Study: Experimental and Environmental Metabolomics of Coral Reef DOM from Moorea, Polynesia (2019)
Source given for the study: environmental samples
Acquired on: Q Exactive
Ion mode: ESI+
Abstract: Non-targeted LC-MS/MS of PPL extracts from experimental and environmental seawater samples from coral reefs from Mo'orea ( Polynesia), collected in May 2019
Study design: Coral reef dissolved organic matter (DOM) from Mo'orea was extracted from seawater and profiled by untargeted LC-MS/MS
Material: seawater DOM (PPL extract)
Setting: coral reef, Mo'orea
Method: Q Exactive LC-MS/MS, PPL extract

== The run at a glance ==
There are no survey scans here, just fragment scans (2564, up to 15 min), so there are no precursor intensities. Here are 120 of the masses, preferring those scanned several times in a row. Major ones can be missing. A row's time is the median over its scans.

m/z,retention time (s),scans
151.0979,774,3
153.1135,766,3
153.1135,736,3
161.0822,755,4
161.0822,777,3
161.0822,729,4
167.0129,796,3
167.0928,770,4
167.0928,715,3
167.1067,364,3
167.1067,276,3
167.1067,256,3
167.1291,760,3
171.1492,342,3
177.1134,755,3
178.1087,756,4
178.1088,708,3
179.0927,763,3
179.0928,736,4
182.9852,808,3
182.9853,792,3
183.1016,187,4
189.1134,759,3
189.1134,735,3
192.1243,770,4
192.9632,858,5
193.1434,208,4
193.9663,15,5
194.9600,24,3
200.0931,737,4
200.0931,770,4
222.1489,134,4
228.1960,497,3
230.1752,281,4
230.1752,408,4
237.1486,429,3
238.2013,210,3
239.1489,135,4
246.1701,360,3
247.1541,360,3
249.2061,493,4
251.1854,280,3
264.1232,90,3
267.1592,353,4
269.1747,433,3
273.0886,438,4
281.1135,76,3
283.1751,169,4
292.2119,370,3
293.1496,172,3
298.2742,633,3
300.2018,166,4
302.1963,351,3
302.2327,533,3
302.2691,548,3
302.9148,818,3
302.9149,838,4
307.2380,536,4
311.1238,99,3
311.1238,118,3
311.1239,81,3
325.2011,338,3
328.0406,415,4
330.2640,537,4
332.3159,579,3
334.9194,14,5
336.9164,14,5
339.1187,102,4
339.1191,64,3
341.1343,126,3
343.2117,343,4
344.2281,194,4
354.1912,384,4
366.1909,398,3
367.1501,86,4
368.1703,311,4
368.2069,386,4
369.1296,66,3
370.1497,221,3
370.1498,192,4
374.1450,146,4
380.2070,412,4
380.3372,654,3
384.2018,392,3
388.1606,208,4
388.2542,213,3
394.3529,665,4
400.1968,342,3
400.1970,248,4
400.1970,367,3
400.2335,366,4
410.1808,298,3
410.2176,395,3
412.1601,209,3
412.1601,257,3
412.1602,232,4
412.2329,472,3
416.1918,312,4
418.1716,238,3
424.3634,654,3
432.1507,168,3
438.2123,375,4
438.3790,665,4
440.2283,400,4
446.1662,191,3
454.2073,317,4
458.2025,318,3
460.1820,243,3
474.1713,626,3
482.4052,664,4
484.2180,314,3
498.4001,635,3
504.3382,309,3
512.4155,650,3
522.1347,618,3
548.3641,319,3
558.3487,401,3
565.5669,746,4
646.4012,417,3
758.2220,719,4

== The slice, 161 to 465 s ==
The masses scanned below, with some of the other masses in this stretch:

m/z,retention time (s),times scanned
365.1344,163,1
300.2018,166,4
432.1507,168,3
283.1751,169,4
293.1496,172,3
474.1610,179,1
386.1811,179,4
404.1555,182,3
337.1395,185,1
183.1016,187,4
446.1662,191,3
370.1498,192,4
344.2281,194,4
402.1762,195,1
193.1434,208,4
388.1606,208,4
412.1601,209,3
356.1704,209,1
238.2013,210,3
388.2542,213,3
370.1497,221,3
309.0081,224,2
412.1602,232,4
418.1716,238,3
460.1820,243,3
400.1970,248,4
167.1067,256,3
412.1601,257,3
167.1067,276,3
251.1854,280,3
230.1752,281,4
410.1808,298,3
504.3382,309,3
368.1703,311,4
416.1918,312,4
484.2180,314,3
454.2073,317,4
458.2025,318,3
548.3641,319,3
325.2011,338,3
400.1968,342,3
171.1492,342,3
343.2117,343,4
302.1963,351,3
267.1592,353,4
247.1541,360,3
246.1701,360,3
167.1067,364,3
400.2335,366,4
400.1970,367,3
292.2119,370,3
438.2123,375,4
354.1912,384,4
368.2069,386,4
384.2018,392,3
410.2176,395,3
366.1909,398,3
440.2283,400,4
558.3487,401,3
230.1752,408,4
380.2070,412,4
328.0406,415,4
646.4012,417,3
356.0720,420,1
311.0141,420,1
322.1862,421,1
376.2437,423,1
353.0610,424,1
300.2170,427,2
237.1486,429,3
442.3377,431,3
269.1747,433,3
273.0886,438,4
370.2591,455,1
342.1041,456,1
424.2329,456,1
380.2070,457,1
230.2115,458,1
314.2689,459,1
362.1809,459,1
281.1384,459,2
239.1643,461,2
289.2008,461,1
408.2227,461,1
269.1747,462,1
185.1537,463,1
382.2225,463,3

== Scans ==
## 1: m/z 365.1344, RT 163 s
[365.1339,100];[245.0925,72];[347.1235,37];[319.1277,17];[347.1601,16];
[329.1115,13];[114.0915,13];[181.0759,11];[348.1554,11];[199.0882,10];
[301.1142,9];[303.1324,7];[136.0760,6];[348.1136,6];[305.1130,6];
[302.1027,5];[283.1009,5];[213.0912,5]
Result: Likely formula C17H20N2O7 ([M+H]+, ion C17H21N2O7+). (p = 0.83).
Fragment ions:
114.0915 = C6H12NO+
136.0760 = C8H10NO+
181.0759 = C12H9N2+
213.0912 = C14H13O2+
245.0925 = C13H13N2O3+
302.1027 = C16H16NO5+ loss of CH5NO2
305.1130 = C15H17N2O5+ loss of C2H4O2
347.1235 = C17H19N2O6+ loss of H2O
365.1339 = C17H21N2O7+ precursor

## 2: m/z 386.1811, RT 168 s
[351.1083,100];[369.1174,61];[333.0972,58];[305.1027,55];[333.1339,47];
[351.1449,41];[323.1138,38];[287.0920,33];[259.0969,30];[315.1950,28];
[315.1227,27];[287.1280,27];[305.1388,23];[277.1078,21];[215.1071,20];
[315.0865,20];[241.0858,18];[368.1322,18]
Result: Likely formula C18H24O8 ([M+NH4]+, ion C18H28NO8+). (p = 0.97).
Fragment ions:
241.0858 = C15H13O3+
259.0969 = C15H15O4+
277.1078 = C15H17O5+
287.0920 = C16H15O5+
287.1280 = C17H19O4+
305.1027 = C16H17O6+
305.1388 = C17H21O5+
315.1227 = C18H19O5+
333.1339 = C18H21O6+ loss of 2 H2O + NH3
351.1449 = C18H23O7+ loss of H2O + NH3

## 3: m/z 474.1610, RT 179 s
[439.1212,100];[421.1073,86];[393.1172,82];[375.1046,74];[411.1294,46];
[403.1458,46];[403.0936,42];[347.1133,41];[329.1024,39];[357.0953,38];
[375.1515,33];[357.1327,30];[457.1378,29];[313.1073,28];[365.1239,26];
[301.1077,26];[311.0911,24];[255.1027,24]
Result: Composition C20H28NO12+; not identified further. (p = 0.97).
Fragment ions:
255.1027 = C16H15O3+
301.1077 = C17H17O5+
311.0911 = C18H15O5+
313.1073 = C18H17O5+
329.1024 = C18H17O6+
347.1133 = C18H19O7+
365.1239 = C18H21O8+
375.1515 = C16H25NO9+•
393.1172 = C19H21O9+
411.1294 = C19H23O10+ loss of CH5NO2

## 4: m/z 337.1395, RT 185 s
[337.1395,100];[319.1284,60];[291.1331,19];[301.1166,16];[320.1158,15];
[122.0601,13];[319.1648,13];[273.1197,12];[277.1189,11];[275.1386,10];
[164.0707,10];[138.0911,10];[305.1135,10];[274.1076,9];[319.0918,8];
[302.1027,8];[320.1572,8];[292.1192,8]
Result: Likely formula C16H20N2O6 ([M+H]+, ion C16H21N2O6+). (p = 0.75).
Fragment ions:
122.0601 = C7H8NO+
138.0911 = C8H12NO+
164.0707 = C9H10NO2+
274.1076 = C15H16NO4+ loss of CH5NO2
275.1386 = C15H19N2O3+ loss of CH2O3
277.1189 = C14H17N2O4+ loss of C2H4O2
302.1027 = C16H16NO5+ loss of H2O + NH3
305.1135 = C15H17N2O5+ loss of CH4O
319.1284 = C16H19N2O5+ loss of H2O
337.1395 = C16H21N2O6+ precursor

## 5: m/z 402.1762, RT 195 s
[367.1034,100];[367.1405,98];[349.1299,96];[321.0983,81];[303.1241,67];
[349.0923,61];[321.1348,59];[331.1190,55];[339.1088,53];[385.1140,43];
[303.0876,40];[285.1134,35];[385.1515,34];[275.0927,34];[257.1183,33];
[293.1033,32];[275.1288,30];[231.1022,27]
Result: Likely formula C18H24O9 ([M+NH4]+, ion C18H28NO9+).

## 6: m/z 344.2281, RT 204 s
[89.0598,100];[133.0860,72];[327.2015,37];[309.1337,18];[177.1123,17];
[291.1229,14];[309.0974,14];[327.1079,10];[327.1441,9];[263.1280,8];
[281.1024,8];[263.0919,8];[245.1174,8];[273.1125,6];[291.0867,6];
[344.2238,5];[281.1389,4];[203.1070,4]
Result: Likely heptaethylene glycol, OCCOCCOCCOCCOCCOCCOCCO or a close isomer (C14H30O8, [M+NH4]+). (p = 0.90).
Fragment ions:
89.0598 = C4H9O2+
133.0860 = C6H13O3+
177.1123 = C8H17O4+
327.2015 = C14H31O8+ loss of NH3
Candidates for C14H30O8 [M+NH4]+, with the chance of each:
heptaethylene glycol, OCCOCCOCCOCCOCCOCCOCCO: 15%
not listed: 85%

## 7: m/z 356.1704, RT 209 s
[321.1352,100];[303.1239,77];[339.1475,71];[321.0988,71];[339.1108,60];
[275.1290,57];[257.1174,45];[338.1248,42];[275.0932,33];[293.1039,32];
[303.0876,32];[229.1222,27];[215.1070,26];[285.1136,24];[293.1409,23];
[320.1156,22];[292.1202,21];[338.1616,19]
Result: Tentative composition C17H26NO7+. This ion alone may not settle the call.

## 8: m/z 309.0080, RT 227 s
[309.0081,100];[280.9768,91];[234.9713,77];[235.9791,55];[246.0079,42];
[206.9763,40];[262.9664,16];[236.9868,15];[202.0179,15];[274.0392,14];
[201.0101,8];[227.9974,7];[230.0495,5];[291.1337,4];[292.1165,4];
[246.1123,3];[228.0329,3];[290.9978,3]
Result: Likely iron adduct ion: FeC15H11NO3+. (p = 0.60)

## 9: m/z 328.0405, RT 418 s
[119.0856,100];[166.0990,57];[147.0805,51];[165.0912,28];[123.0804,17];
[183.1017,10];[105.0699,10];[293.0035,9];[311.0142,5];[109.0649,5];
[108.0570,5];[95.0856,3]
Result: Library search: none. Tentative formulas, best first: C14H15ClNO4S+, score 0.44. Fragments with one fitting formula: 123.0804 C8H11O+, 119.0856 C9H11+, 105.0699 C8H9+.

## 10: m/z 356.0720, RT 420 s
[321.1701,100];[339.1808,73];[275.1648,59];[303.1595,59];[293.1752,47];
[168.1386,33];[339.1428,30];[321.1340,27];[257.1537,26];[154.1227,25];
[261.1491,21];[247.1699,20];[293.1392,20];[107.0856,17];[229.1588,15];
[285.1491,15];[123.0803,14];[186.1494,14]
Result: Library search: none. No confident formula. Fragments with one fitting formula: 154.1227 C9H16NO+, 123.0803 C8H11O+, 107.0856 C8H11+.

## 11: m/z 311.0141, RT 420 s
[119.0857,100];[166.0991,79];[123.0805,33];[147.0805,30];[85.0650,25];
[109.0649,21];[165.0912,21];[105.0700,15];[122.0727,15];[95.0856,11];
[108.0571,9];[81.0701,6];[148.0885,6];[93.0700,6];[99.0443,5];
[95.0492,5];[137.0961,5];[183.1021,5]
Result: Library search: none. No confident formula. Fragments with one fitting formula: 109.0649 C7H9O+, 105.0700 C8H9+, 99.0443 C5H7O2+, 95.0856 C7H11+, 93.0700 C7H9+, 85.0650 C5H9O+, 81.0701 C6H9+.

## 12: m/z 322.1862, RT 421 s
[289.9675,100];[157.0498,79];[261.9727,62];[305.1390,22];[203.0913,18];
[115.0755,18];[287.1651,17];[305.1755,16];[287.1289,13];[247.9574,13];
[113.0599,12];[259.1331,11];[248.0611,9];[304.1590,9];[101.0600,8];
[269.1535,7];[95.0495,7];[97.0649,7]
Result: Composition C14H28NO7+; not identified further. A better scan would help confirm this. Some main peaks are unassigned, so the spectrum may be mixed.

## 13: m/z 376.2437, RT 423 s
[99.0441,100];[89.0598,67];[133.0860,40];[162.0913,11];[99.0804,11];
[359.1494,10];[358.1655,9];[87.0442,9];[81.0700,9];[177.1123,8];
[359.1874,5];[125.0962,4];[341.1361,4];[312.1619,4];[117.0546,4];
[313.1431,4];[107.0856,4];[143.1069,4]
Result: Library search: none. Tentative formulas, best first: C17H34N3O6+, score 0.15. Fragments with one fitting formula: 133.0860 C6H13O3+, 99.0804 C6H11O+, 99.0441 C5H7O2+, 89.0598 C4H9O2+, 87.0442 C4H7O2+, 81.0700 C6H9+. Commonly read as 133.0860 (polyethylene glycol unit), 89.0598 (polyethylene glycol unit), though other structures fit.

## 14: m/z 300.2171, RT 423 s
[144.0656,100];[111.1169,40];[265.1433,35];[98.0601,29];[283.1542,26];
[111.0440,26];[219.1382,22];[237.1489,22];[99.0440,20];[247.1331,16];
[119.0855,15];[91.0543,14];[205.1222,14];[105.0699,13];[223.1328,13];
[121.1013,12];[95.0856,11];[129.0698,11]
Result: Tentative composition C16H30NO4+. (p = 0.51).
Fragment ions:
91.0543 = C7H7+
95.0856 = C7H11+
98.0601 = C5H8NO+
99.0440 = C5H7O2+
105.0699 = C8H9+
111.0440 = C6H7O2+
111.1169 = C8H15+
119.0855 = C9H11+
121.1013 = C9H13+
129.0698 = C10H9+
144.0656 = C6H10NO3+
205.1222 = C13H17O2+
219.1382 = C14H19O2+
223.1328 = C13H19O3+
237.1489 = C14H21O3+

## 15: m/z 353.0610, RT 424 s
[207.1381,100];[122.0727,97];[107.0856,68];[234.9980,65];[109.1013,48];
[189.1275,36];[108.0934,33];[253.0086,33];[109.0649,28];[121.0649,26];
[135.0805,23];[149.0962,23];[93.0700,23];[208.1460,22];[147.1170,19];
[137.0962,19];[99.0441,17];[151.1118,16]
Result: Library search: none. No confident formula. Fragments with one fitting formula: 151.1118 C10H15O+, 149.0962 C10H13O+, 147.1170 C11H15+, 137.0962 C9H13O+, 135.0805 C9H11O+, 121.0649 C8H9O+, 109.1013 C8H13+, 109.0649 C7H9O+, 107.0856 C8H11+, 99.0441 C5H7O2+, 93.0700 C7H9+.

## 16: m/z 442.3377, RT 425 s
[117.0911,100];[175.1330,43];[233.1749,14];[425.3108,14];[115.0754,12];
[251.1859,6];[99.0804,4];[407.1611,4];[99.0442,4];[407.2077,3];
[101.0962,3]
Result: [M+NH4]+ of C21H44O8, probably PPG (7), CC(O)COC(C)COC(C)COC(C)COC(C)COC(C)COC(C)CO. (p = 0.74). Class: Organooxygen compounds.
Fragment ions:
99.0804 = C6H11O+
115.0754 = C6H11O2+
117.0911 = C6H13O2+
175.1330 = C9H19O3+
233.1749 = C12H25O4+
251.1859 = C12H27O5+
425.3108 = C21H45O8+ loss of NH3
Candidates for C21H44O8 [M+NH4]+, with the chance of each:
PPG (7), CC(O)COC(C)COC(C)COC(C)COC(C)COC(C)COC(C)CO: 74%
CC(O)COCC(C)OCC(C)OCC(C)OCC(C)OCC(C)OCC(C)O: 4%
not listed: 22%

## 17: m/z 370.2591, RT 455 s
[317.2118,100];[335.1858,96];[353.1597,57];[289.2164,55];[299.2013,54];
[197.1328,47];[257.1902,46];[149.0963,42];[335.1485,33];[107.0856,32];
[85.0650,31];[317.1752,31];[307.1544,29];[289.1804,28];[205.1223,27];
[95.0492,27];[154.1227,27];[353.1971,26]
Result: Composition C20H36NO5+; not identified further. (p = 0.97).
Fragment ions:
85.0650 = C5H9O+
95.0492 = C6H7O+
107.0856 = C8H11+
149.0963 = C10H13O+
154.1227 = C9H16NO+
197.1328 = C15H17+
257.1902 = C18H25O+
289.1804 = C18H25O3+
289.2164 = C19H29O2+
299.2013 = C20H27O2+
317.2118 = C20H29O3+ loss of 2 H2O + NH3

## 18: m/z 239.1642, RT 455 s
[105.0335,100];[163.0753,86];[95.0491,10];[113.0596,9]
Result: Likely formula C14H22O3 ([M+H]+, ion C14H23O3+). (p = 0.84).
Fragment ions:
95.0491 = C6H7O+
105.0335 = C7H5O+
113.0596 = C6H9O2+

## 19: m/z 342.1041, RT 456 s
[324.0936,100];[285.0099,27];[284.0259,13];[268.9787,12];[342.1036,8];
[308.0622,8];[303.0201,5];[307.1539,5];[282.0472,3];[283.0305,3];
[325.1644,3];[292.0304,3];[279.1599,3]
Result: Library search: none. No confident formula. Precursor loses H2O to 324.0936.

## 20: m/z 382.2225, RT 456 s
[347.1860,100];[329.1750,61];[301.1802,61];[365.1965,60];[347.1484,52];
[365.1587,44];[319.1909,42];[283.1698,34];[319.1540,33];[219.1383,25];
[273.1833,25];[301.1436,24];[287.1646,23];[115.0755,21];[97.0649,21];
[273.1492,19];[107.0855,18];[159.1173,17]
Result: Likely formula C20H28O6 ([M+NH4]+, ion C20H32NO6+). (p = 0.97).
Fragment ions:
97.0649 = C6H9O+
107.0855 = C8H11+
115.0755 = C6H11O2+
159.1173 = C12H15+
219.1383 = C14H19O2+
273.1492 = C17H21O3+
283.1698 = C19H23O2+
287.1646 = C18H23O3+
301.1436 = C18H21O4+
301.1802 = C19H25O3+
319.1540 = C18H23O5+
319.1909 = C19H27O4+ loss of CH5NO2
329.1750 = C20H25O4+ loss of 2 H2O + NH3
347.1860 = C20H27O5+ loss of H2O + NH3
365.1965 = C20H29O6+ loss of NH3

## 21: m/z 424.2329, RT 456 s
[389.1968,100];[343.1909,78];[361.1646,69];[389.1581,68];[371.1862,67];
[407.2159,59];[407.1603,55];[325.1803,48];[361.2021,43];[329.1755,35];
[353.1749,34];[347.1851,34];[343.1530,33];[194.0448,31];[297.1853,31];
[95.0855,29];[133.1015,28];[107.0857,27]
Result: Composition C22H34NO7+; not identified further. (p = 1.00).
Fragment ions:
95.0855 = C7H11+
107.0857 = C8H11+
133.1015 = C10H13+
194.0448 = C9H8NO4+
297.1853 = C20H25O2+
325.1803 = C21H25O3+
329.1755 = C20H25O4+
343.1909 = C21H27O4+
347.1851 = C20H27O5+ loss of C2H7NO2
353.1749 = C22H25O4+
361.1646 = C20H25O6+
361.2021 = C21H29O5+ loss of CH5NO2
371.1862 = C22H27O5+ loss of 2 H2O + NH3
389.1968 = C22H29O6+ loss of H2O + NH3

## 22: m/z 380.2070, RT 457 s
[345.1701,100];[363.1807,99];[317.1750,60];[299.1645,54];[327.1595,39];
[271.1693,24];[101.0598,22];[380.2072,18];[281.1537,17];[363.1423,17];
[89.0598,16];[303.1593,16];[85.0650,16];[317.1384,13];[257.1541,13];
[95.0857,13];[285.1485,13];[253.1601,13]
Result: Likely formula C20H26O6 ([M+NH4]+, ion C20H30NO6+). (p = 0.96).
Fragment ions:
85.0650 = C5H9O+
89.0598 = C4H9O2+
95.0857 = C7H11+
101.0598 = C5H9O2+
257.1541 = C17H21O2+
271.1693 = C18H23O2+
281.1537 = C19H21O2+
285.1485 = C18H21O3+
299.1645 = C19H23O3+
303.1593 = C18H23O4+ loss of C2H7NO2
317.1384 = C18H21O5+
317.1750 = C19H25O4+ loss of CH5NO2
327.1595 = C20H23O4+ loss of 2 H2O + NH3
345.1701 = C20H25O5+ loss of H2O + NH3
363.1807 = C20H27O6+ loss of NH3
380.2072 = C20H30NO6+ precursor

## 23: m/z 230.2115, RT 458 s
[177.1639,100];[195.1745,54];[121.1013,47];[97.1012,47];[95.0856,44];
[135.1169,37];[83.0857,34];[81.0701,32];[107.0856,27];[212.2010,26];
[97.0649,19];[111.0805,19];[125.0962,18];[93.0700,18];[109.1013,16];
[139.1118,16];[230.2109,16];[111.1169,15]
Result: Composition C13H28NO2+; not identified further. (p = 0.99). Class: Fatty Acyls.
Fragment ions:
81.0701 = C6H9+
83.0857 = C6H11+
93.0700 = C7H9+
95.0856 = C7H11+
97.0649 = C6H9O+
97.1012 = C7H13+
107.0856 = C8H11+
109.1013 = C8H13+
111.0805 = C7H11O+
111.1169 = C8H15+
121.1013 = C9H13+
125.0962 = C8H13O+
135.1169 = C10H15+
177.1639 = C13H21+ loss of 2 H2O + NH3
195.1745 = C13H23O+ loss of H2O + NH3
212.2010 = C13H26NO+ loss of H2O
230.2109 = C13H28NO2+ precursor

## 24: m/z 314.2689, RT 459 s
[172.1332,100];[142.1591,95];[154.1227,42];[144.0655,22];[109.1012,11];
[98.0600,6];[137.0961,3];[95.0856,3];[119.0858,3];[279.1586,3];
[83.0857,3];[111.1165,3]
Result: Composition C18H36NO3+; not identified further. (p = 0.99).
Fragment ions:
98.0600 = C5H8NO+
109.1012 = C8H13+
142.1591 = C9H20N+
144.0655 = C6H10NO3+
154.1227 = C9H16NO+
172.1332 = C9H18NO2+

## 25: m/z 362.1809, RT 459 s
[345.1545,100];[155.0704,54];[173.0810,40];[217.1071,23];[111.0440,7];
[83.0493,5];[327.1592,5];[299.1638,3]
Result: Likely formula C16H24O8 ([M+NH4]+, ion C16H28NO8+). (p = 0.98). Class: Carboxylic acids and derivatives.
Fragment ions:
83.0493 = C5H7O+
111.0440 = C6H7O2+
155.0704 = C8H11O3+
173.0810 = C8H13O4+
217.1071 = C10H17O5+
345.1545 = C16H25O8+ loss of NH3
Candidates for C16H24O8 [M+NH4]+, with the chance of each:
1,4,11,14-tetraoxacycloicosane-5,10,15,20-tetrone, O=C1CCCCC(=O)OCCOC(=O)CCCCC(=O)OCCO1: 43%
1,6,11,16-tetraoxacycloicosane-2,5,12,15-tetrone, O=C1CCC(=O)OCCCCOC(=O)CCC(=O)OCCCCO1: 3%
not listed: 54%

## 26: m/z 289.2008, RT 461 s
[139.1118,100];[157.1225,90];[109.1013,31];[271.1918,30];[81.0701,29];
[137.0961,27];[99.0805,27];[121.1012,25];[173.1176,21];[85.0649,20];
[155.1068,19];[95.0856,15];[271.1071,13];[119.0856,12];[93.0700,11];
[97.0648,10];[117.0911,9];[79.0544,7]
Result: Composition C15H29O5+; not identified further. (p = 0.98).
Fragment ions:
79.0544 = C6H7+
81.0701 = C6H9+
85.0649 = C5H9O+
93.0700 = C7H9+
95.0856 = C7H11+
97.0648 = C6H9O+
99.0805 = C6H11O+
109.1013 = C8H13+
117.0911 = C6H13O2+
119.0856 = C9H11+
121.1012 = C9H13+
137.0961 = C9H13O+
139.1118 = C9H15O+
155.1068 = C9H15O2+
157.1225 = C9H17O2+
173.1176 = C9H17O3+

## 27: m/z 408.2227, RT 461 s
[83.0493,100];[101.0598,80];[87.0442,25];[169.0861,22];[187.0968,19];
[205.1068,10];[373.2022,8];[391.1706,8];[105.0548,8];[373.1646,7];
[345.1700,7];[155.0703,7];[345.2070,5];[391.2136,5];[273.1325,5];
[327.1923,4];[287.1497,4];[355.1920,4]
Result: Likely formula C18H30O9 ([M+NH4]+, ion C18H34NO9+). (p = 0.99). Class: Carboxylic acids and derivatives.
Fragment ions:
83.0493 = C5H7O+
87.0442 = C4H7O2+
101.0598 = C5H9O2+
105.0548 = C4H9O3+
155.0703 = C8H11O3+
169.0861 = C9H13O3+
187.0968 = C9H15O4+
205.1068 = C9H17O5+
273.1325 = C13H21O6+
287.1497 = C14H23O6+

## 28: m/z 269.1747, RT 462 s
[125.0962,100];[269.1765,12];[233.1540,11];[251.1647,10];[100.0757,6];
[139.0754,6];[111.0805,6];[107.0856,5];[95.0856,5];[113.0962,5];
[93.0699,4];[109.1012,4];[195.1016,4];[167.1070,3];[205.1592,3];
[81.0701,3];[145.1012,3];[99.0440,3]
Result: Composition C15H25O4+; not identified further. (p = 1.00).
Fragment ions:
93.0699 = C7H9+
95.0856 = C7H11+
107.0856 = C8H11+
109.1012 = C8H13+
111.0805 = C7H11O+
113.0962 = C7H13O+
125.0962 = C8H13O+
139.0754 = C8H11O2+
233.1540 = C15H21O2+ loss of 2 H2O
251.1647 = C15H23O3+ loss of H2O
269.1765 = C15H25O4+ precursor

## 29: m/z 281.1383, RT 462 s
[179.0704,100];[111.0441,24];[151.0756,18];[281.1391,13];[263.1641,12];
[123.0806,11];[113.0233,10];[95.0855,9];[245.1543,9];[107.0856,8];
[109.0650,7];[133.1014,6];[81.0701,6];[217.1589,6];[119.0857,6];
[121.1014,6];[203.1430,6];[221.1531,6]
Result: Composition C15H21O5+; not identified further. (p = 1.00).
Fragment ions:
81.0701 = C6H9+
95.0855 = C7H11+
107.0856 = C8H11+
109.0650 = C7H9O+
111.0441 = C6H7O2+
113.0233 = C5H5O3+
119.0857 = C9H11+
121.1014 = C9H13+
123.0806 = C8H11O+
133.1014 = C10H13+
151.0756 = C9H11O2+
179.0704 = C10H11O3+
203.1430 = C14H19O+ loss of CH2O4
281.1391 = C15H21O5+ precursor

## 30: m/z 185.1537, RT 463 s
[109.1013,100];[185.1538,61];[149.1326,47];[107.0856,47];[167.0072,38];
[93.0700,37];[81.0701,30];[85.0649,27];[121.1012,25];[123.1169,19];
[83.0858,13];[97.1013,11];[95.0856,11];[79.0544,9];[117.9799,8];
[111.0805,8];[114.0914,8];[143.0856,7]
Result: Likely formula C11H20O2 ([M+H]+, ion C11H21O2+). (p = 0.88).
Fragment ions:
79.0544 = C6H7+
81.0701 = C6H9+
83.0858 = C6H11+
85.0649 = C5H9O+
93.0700 = C7H9+
95.0856 = C7H11+ loss of C4H10O2
97.1013 = C7H13+ loss of C4H8O2
107.0856 = C8H11+
109.1013 = C8H13+ loss of C3H8O2
111.0805 = C7H11O+ loss of C4H10O
121.1012 = C9H13+
123.1169 = C9H15+ loss of C2H6O2
149.1326 = C11H17+ loss of 2 H2O
185.1538 = C11H21O2+ precursor

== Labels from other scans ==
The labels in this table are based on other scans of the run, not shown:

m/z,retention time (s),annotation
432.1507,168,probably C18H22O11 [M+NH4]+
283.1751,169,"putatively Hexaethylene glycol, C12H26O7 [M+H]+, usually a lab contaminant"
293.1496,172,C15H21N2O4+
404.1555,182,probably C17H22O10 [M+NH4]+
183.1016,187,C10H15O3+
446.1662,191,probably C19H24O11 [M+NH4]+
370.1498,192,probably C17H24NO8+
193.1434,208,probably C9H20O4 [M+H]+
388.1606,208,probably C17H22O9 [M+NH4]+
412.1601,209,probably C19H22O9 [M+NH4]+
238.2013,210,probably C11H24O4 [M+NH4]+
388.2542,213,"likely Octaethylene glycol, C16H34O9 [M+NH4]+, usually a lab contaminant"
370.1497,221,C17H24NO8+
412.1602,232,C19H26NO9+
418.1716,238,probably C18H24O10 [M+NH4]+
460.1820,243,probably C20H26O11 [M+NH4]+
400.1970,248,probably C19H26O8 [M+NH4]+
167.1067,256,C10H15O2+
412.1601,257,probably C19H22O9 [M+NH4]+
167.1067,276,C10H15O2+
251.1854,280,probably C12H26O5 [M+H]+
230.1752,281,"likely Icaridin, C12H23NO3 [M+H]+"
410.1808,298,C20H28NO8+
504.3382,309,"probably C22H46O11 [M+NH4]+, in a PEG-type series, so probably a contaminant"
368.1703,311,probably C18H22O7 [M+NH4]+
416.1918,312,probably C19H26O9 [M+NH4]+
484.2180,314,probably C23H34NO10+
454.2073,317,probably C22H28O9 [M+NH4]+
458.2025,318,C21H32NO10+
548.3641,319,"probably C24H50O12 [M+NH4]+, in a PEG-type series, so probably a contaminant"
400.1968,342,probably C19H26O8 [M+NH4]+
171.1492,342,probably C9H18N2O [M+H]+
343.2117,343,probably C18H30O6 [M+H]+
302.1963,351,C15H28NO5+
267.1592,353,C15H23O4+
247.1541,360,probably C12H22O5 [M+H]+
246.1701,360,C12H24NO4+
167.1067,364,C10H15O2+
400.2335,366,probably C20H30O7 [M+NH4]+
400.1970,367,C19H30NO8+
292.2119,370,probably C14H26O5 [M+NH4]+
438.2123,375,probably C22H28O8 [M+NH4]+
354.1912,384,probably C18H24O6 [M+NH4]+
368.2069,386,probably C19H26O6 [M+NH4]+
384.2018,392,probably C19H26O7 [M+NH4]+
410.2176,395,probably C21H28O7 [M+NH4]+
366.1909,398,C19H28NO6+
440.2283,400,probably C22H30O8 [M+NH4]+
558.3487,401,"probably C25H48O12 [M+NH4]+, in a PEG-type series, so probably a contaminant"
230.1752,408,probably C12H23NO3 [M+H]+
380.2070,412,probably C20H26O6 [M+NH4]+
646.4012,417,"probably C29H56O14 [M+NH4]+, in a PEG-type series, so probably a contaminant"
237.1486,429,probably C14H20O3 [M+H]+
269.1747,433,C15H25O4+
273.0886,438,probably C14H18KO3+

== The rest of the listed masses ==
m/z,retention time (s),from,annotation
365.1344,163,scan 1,probably C17H20N2O7 [M+H]+
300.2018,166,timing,"probably [M+NH4]+ of the molecule that gives 283.1751 (putatively Hexaethylene glycol), usually a lab contaminant"
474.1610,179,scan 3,C20H28NO12+
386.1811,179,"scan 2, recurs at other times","probably C18H24O8 [M+NH4]+ (perhaps background, or a peak's tail)"
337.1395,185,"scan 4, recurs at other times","probably C16H20N2O6 [M+H]+ (perhaps background, or a peak's tail)"
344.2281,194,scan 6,"likely heptaethylene glycol or an isomer, C14H30O8 [M+NH4]+, usually a lab contaminant"
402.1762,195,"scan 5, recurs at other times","probably C18H24O9 [M+NH4]+ (perhaps background, or a peak's tail)"
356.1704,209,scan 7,tentatively C17H26NO7+
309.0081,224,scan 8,probably an iron adduct ion
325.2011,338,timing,probably [M+H-H2O]+ of the molecule that gives 343.2117 (C18H30O6)
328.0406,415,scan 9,not assigned
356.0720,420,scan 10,not assigned
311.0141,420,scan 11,not assigned
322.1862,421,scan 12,probably C14H28NO7+ (the spectrum may be mixed)
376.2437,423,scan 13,not assigned
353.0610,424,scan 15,not assigned
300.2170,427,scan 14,tentatively C16H30NO4+
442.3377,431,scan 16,"likely PPG (7), C21H44O8 [M+NH4]+, usually a lab contaminant"
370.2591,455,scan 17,C20H36NO5+
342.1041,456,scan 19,not assigned
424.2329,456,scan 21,C22H34NO7+
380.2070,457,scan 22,probably C20H26O6 [M+NH4]+
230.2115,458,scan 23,C13H28NO2+
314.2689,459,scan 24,C18H36NO3+
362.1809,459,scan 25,probably C16H24O8 [M+NH4]+
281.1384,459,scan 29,C15H21O5+
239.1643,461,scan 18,probably C14H22O3 [M+H]+
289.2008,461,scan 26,C15H29O5+
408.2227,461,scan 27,probably C18H30O9 [M+NH4]+
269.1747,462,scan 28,C15H25O4+
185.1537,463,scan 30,probably C11H20O2 [M+H]+
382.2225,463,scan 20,probably C20H28O6 [M+NH4]+

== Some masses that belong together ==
- At 169 s, 2 masses probably come from one molecule, putatively Hexaethylene glycol (C12H26O7), usually a lab contaminant: 283.1751 [M+H]+ and 300.2018 [M+NH4]+.
- At 343 s, 2 masses probably come from one molecule, C18H30O6: 343.2117 [M+H]+ and 325.2011 [M+H-H2O]+.